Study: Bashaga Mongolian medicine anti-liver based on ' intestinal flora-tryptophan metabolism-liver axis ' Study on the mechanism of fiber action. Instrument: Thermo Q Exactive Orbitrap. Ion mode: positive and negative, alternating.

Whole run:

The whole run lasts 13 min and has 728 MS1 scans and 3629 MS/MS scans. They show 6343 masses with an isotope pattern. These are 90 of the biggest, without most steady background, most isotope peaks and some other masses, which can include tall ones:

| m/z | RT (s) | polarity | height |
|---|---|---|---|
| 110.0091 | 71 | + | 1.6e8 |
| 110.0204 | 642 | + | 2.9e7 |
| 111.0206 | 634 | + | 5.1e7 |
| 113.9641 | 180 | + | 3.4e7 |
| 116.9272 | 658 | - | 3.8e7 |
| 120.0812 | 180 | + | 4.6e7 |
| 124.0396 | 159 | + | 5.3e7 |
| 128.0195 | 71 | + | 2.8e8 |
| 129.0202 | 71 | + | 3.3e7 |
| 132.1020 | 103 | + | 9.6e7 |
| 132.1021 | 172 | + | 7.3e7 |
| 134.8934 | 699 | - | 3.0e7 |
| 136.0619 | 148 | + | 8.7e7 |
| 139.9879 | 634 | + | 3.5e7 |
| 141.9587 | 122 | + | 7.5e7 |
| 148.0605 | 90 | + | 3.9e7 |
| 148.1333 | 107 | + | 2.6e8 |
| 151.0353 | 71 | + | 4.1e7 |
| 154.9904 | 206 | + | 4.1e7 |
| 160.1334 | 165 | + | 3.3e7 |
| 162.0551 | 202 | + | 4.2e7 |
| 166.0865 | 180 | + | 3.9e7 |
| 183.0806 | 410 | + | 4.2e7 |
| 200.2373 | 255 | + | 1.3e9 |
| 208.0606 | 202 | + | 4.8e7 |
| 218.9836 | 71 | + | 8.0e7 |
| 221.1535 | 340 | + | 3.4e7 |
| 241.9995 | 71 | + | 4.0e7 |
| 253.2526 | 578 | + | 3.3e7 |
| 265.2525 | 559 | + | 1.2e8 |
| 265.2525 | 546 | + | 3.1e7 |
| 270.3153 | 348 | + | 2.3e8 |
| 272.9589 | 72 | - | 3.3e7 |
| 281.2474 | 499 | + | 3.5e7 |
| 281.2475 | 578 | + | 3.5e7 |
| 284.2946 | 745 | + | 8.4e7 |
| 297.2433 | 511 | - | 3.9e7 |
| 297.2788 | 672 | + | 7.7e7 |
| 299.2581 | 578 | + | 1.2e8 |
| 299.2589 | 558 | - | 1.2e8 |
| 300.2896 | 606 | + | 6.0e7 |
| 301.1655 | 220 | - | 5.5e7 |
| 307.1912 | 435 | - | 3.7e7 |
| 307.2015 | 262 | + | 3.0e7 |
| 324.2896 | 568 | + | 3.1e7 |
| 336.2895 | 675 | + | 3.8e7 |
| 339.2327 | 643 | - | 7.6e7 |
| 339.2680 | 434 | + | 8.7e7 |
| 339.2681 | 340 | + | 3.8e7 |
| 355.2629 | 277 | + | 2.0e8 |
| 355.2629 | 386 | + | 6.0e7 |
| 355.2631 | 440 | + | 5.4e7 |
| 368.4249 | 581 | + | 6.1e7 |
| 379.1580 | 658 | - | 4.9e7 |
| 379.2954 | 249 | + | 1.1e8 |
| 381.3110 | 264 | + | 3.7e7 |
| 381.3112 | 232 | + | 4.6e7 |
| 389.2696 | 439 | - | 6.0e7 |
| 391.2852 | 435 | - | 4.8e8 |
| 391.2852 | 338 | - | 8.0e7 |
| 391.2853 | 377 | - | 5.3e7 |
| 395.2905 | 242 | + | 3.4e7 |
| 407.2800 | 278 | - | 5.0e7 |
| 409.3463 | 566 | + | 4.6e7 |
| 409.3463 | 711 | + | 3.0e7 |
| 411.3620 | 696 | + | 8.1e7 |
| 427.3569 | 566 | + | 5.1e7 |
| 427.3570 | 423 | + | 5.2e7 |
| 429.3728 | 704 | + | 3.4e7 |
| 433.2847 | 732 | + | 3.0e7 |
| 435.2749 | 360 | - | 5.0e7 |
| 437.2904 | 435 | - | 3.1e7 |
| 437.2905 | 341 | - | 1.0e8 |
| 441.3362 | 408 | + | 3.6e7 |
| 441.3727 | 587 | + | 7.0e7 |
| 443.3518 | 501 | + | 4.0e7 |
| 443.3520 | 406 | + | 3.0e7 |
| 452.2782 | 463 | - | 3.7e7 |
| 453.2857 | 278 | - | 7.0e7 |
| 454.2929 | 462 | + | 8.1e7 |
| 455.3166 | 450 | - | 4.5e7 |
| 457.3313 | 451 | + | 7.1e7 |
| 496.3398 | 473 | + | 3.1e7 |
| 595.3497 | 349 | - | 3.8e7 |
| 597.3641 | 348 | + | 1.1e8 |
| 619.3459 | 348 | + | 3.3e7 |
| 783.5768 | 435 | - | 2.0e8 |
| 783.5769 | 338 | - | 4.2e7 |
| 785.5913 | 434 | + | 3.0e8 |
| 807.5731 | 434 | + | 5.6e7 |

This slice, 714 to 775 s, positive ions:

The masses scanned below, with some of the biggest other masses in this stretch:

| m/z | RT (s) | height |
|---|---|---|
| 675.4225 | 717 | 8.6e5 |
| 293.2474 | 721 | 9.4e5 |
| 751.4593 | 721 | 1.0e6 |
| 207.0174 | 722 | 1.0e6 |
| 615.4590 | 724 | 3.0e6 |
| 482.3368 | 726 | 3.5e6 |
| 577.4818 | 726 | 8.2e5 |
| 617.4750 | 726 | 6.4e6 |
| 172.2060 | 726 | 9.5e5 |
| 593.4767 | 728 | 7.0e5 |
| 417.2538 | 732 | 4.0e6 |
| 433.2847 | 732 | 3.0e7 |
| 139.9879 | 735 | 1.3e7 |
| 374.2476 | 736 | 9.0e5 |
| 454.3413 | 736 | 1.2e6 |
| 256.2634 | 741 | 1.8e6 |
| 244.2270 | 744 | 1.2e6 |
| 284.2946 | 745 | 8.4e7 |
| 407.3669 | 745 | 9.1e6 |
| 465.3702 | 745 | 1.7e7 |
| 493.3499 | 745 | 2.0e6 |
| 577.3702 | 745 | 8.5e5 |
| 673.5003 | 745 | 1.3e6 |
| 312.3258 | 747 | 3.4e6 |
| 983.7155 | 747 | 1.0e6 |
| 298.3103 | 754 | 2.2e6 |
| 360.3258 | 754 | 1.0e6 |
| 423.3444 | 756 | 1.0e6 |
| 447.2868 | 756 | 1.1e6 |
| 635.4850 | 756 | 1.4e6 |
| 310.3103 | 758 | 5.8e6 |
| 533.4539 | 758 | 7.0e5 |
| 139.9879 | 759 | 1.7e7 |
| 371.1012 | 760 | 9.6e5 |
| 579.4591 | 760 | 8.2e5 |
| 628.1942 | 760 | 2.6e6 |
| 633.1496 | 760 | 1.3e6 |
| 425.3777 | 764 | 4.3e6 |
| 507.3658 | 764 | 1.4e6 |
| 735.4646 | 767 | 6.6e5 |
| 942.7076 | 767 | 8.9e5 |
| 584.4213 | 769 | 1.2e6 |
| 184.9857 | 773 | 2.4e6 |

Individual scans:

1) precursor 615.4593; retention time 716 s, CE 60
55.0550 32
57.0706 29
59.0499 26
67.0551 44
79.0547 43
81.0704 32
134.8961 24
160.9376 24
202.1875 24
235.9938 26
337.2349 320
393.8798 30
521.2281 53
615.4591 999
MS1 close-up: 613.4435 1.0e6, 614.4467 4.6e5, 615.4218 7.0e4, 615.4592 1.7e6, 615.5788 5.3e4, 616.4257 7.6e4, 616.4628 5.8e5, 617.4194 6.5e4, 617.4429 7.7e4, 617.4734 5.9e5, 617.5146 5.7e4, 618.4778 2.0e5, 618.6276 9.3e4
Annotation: Best ion formula, uncertain: C36H64NaO6+. This scan alone may not settle the call.

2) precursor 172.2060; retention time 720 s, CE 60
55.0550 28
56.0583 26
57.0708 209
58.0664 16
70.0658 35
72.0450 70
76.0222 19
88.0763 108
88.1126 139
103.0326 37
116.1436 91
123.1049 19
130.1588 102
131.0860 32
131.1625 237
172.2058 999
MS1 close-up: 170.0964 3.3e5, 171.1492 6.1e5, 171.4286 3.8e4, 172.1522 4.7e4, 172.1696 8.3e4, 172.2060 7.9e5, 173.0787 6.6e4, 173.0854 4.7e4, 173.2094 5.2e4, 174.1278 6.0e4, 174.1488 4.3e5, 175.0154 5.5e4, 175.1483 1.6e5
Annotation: Likely formula C11H25N ([M+H]+, ion C11H26N+). Likely class: Organonitrogen compounds.
Annotated peaks:
172.2058: C11H26N+ precursor
130.1588: C8H20N+ (loss of C3H6)
116.1436: C7H18N+ (loss of C4H8)
88.1126: C5H14N+ (loss of C6H12)
58.0664: C3H8N+ (loss of C8H18)
57.0708: C4H9+ (loss of C7H17N)
55.0550: C4H7+
Structure candidates for C11H25N [M+H]+, most likely first:
Iproheptine, CC(C)CCCC(C)NC(C)C 0.40
3-methyl-N-pentan-2-ylpentan-2-amine, CCCC(C)NC(C)C(C)CC 0.05
undecan-1-amine, CCCCCCCCCCCN 0.03
other 0.52

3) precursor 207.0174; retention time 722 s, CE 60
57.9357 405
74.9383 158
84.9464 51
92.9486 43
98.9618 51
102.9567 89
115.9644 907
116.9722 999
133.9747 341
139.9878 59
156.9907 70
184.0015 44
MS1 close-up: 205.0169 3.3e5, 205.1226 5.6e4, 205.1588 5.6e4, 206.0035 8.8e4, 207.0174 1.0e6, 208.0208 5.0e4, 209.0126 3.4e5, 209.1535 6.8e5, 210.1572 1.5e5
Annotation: Reads as inorganic or metal-containing ion.

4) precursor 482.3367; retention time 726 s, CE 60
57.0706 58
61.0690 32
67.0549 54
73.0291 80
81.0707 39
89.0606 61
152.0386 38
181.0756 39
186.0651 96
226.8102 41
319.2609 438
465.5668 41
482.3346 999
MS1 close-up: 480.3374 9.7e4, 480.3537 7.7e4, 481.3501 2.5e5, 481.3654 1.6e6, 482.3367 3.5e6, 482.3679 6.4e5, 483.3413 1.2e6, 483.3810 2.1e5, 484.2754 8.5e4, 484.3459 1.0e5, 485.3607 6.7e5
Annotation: Fragments with one fitting formula: 89.0606 C4H9O2+, 73.0291 C3H5O2+, 67.0549 C5H7+. No formula scored well. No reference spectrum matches.

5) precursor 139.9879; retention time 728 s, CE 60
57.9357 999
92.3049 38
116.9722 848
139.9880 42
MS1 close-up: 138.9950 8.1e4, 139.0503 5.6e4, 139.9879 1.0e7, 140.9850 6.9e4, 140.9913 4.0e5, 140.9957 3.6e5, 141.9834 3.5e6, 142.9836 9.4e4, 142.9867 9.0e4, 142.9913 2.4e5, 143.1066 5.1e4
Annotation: Reads as inorganic or metal-containing ion.

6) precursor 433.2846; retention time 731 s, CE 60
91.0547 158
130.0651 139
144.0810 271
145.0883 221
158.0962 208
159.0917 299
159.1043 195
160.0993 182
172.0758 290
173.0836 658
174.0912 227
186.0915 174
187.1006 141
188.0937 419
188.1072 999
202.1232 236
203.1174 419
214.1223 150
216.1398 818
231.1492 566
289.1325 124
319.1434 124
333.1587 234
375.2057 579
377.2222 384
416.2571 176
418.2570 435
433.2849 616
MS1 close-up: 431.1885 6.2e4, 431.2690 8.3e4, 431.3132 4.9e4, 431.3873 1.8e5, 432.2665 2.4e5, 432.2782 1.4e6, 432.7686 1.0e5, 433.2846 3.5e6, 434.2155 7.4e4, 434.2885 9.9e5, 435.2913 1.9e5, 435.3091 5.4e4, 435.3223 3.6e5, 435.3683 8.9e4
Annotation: [M+H]+ of C28H36N2O2, probably CCOc1ccc2c(c1)C(C)=CC(C)(C)N2c1cc(OCC)cc2c1NC(C)(C)C=C2C.
Annotated peaks:
433.2849: C28H37N2O2+ precursor
216.1398: C14H18NO+
202.1232: C13H16NO+
188.1072: C12H14NO+
187.1006: C12H13NO+•
186.0915: C12H12NO+
174.0912: C11H12NO+
173.0836: C11H11NO+•
172.0758: C11H10NO+
160.0993: C10H12N2+•
159.1043: C11H13N+•
159.0917: C10H11N2+
158.0962: C11H12N+
145.0883: C10H11N+•
144.0810: C10H10N+
130.0651: C9H8N+
91.0547: C7H7+
Structure candidates for C28H36N2O2 [M+H]+, most likely first:
CCOc1ccc2c(c1)C(C)=CC(C)(C)N2c1cc(OCC)cc2c1NC(C)(C)C=C2C 0.73
other 0.27

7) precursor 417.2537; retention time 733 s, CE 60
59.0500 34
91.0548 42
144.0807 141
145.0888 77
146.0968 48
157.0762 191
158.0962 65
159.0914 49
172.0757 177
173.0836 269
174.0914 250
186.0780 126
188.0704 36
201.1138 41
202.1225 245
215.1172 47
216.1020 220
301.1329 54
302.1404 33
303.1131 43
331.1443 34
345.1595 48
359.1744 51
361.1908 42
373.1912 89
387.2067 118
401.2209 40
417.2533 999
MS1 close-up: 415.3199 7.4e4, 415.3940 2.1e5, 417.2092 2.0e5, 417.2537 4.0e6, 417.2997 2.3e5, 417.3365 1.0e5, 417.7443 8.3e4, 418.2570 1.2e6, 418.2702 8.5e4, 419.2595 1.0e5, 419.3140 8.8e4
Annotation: Fragments with one fitting formula: 146.0968 C10H12N+, 91.0548 C7H7+. Possible markers: 91.0548 (benzyl or tropylium). No formula scored well. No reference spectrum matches.

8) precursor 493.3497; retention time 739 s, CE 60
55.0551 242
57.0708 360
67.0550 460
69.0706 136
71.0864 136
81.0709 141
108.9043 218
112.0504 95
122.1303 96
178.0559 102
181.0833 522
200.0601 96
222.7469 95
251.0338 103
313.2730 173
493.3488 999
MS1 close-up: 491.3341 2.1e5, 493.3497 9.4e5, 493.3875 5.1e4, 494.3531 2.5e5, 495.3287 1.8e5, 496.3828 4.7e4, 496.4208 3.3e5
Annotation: Fragments with one fitting formula: 69.0706 C5H9+, 67.0550 C5H7+. No formula scored well. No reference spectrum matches.

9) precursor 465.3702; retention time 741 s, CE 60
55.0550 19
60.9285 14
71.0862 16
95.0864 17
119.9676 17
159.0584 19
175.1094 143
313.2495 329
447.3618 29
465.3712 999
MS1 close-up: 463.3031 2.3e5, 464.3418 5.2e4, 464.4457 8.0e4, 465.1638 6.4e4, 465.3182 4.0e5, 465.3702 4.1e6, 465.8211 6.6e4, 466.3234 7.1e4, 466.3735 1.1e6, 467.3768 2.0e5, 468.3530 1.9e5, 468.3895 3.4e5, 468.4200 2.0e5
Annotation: Best ion formula, uncertain: C30H50NaO2+.

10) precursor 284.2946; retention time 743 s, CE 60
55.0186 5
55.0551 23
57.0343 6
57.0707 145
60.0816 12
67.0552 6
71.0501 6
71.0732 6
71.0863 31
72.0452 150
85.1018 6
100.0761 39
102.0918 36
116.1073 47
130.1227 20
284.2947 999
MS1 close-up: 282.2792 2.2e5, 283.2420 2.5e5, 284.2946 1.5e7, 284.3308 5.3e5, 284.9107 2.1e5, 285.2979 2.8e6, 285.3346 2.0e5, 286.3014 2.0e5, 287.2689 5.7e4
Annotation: Tentatively N,N-dimethylhexadecanamide, CCCCCCCCCCCCCCCC(=O)N(C)C or a related isomer (C18H37NO, [M+H]+). Likely class: Fatty Acyls.
Annotated peaks:
284.2947: C18H38NO+ precursor
130.1227: C7H16NO+ (loss of C11H22)
116.1073: C6H14NO+ (loss of C12H24)
102.0918: C5H12NO+ (loss of C13H26)
100.0761: C5H10NO+ (loss of C13H28)
72.0452: C3H6NO+
71.0863: C5H11+
67.0552: C5H7+
60.0816: C3H10N+
57.0707: C4H9+
57.0343: C3H5O+
55.0551: C4H7+

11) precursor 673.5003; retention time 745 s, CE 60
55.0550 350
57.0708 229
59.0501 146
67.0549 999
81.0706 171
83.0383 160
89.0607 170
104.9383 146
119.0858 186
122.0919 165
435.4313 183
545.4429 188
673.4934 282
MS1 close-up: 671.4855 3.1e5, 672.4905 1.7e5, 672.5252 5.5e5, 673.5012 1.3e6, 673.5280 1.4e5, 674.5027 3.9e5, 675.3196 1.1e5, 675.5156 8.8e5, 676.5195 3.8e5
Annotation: Fragments with one fitting formula: 119.0858 C9H11+, 81.0706 C6H9+, 67.0549 C5H7+. No formula scored well. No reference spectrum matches.

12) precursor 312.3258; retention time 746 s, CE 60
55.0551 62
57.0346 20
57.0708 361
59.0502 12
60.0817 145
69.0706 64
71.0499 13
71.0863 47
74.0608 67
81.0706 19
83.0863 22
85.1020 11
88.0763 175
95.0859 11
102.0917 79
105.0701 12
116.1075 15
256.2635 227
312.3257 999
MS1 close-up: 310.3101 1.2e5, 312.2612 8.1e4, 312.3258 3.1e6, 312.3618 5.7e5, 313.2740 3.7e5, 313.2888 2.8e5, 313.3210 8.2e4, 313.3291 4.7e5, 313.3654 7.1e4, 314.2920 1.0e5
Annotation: Tentatively N-(4-methylpentyl)tetradecanamide, CCCCCCCCCCCCCC(=O)NCCCC(C)C or a related isomer (C20H41NO, [M+H]+). Likely class: Fatty Acyls.
Annotated peaks:
312.3257: C20H42NO+ precursor
116.1075: C6H14NO+ (loss of C14H28)
102.0917: C5H12NO+
88.0763: C4H10NO+
83.0863: C6H11+
81.0706: C6H9+
74.0608: C3H8NO+
71.0863: C5H11+
69.0706: C5H9+
60.0817: C3H10N+
57.0708: C4H9+
57.0346: C3H5O+
55.0551: C4H7+

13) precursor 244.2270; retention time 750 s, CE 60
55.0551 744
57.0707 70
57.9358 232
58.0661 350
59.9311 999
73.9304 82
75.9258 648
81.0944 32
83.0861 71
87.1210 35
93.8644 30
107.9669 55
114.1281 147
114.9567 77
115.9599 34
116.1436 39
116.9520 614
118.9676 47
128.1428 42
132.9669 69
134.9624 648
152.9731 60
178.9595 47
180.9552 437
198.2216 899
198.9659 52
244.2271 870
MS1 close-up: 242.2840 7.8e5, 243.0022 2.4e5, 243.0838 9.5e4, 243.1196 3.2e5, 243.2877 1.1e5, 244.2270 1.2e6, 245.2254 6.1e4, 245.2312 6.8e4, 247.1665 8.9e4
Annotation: Likely formula C14H29NO2 ([M+H]+, ion C14H30NO2+). Some main peaks are unassigned, so the spectrum may be mixed.

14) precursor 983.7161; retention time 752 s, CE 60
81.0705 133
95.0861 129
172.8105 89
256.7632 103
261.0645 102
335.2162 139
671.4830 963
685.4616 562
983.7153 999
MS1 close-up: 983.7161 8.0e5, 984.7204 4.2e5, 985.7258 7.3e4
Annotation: Fragments with one fitting formula: 95.0861 C7H11+, 81.0705 C6H9+. No formula scored well. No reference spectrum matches.

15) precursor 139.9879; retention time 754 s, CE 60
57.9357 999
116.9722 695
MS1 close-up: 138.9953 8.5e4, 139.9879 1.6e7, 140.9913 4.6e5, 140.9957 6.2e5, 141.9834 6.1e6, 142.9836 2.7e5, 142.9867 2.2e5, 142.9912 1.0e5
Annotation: Reads as inorganic or metal-containing ion.

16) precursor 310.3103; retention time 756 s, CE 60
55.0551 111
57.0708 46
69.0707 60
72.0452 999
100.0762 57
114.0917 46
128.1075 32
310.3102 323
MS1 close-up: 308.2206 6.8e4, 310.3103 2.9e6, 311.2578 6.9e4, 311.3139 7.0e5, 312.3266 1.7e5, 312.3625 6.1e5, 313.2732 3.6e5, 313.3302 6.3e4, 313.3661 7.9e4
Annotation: Probably FA 18:1 amide of dimethylamine, C20H39NO, as [M+H]+.
Annotated peaks:
310.3102: C20H40NO+ precursor
114.0917: C6H12NO+ (loss of C14H28)
100.0762: C5H10NO+
72.0452: C3H6NO+
69.0707: C5H9+
57.0708: C4H9+
55.0551: C4H7+

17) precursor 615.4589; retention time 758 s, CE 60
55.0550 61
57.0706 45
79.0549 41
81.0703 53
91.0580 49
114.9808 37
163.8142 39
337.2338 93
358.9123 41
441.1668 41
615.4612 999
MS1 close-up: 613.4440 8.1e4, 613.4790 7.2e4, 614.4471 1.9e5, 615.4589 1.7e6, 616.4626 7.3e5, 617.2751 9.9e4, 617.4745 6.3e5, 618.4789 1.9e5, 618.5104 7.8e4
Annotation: Best ion formula, uncertain: C36H64NaO6+. This scan alone may not settle the call.

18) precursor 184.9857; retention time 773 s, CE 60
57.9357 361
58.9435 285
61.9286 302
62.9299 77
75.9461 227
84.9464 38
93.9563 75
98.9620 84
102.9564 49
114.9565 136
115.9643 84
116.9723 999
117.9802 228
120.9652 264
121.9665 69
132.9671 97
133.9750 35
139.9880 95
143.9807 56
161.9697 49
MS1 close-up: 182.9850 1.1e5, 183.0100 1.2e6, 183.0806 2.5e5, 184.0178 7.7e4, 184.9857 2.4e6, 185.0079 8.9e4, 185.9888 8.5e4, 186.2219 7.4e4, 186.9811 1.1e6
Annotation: Reads as inorganic or metal-containing ion.

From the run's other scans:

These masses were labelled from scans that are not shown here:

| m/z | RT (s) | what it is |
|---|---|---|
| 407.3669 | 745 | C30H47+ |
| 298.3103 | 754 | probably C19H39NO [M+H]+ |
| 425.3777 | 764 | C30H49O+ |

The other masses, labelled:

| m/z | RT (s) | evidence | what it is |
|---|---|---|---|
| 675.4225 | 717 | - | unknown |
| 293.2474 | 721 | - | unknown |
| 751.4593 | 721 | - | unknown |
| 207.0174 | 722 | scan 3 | probably an inorganic or metal-containing ion |
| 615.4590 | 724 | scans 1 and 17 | tentatively C36H64NaO6+ |
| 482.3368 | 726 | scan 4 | unknown |
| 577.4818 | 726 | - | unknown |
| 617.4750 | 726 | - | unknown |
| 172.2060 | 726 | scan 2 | probably C11H25N [M+H]+ |
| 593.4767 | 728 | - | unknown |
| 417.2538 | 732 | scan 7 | unknown |
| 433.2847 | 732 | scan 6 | likely CCOc1ccc2c(c1)C(C)=CC(C)(C)N2c1cc(OCC)cc2c1NC(C)(C)C=C2C, C28H36N2O2 [M+H]+, usually a lab contaminant |
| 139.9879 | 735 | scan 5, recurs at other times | probably an inorganic or metal-containing ion (perhaps background, or a peak's tail) |
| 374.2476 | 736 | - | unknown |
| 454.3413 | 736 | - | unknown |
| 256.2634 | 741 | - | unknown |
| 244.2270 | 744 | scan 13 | probably C14H29NO2 [M+H]+ (the spectrum may be mixed) |
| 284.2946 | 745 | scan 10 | tentatively N,N-dimethylhexadecanamide or an isomer, C18H37NO [M+H]+, usually a lab contaminant |
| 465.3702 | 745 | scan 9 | tentatively C30H50NaO2+ |
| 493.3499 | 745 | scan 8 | unknown |
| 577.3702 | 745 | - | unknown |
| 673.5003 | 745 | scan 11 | unknown |
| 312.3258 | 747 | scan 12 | tentatively N-(4-methylpentyl)tetradecanamide or an isomer, C20H41NO [M+H]+ |
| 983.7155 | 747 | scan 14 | unknown |
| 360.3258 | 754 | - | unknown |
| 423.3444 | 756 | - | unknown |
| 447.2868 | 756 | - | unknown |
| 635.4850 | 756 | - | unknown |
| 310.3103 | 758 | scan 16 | likely FA 18:1 amide of dimethylamine, C20H39NO [M+H]+, usually a lab contaminant |
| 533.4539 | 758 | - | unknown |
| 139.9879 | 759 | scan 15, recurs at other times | probably an inorganic or metal-containing ion (perhaps background, or a peak's tail) |
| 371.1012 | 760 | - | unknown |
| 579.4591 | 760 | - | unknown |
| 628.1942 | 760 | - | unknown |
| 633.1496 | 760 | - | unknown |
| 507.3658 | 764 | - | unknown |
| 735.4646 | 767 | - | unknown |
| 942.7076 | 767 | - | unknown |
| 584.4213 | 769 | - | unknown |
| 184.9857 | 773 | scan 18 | probably an inorganic or metal-containing ion |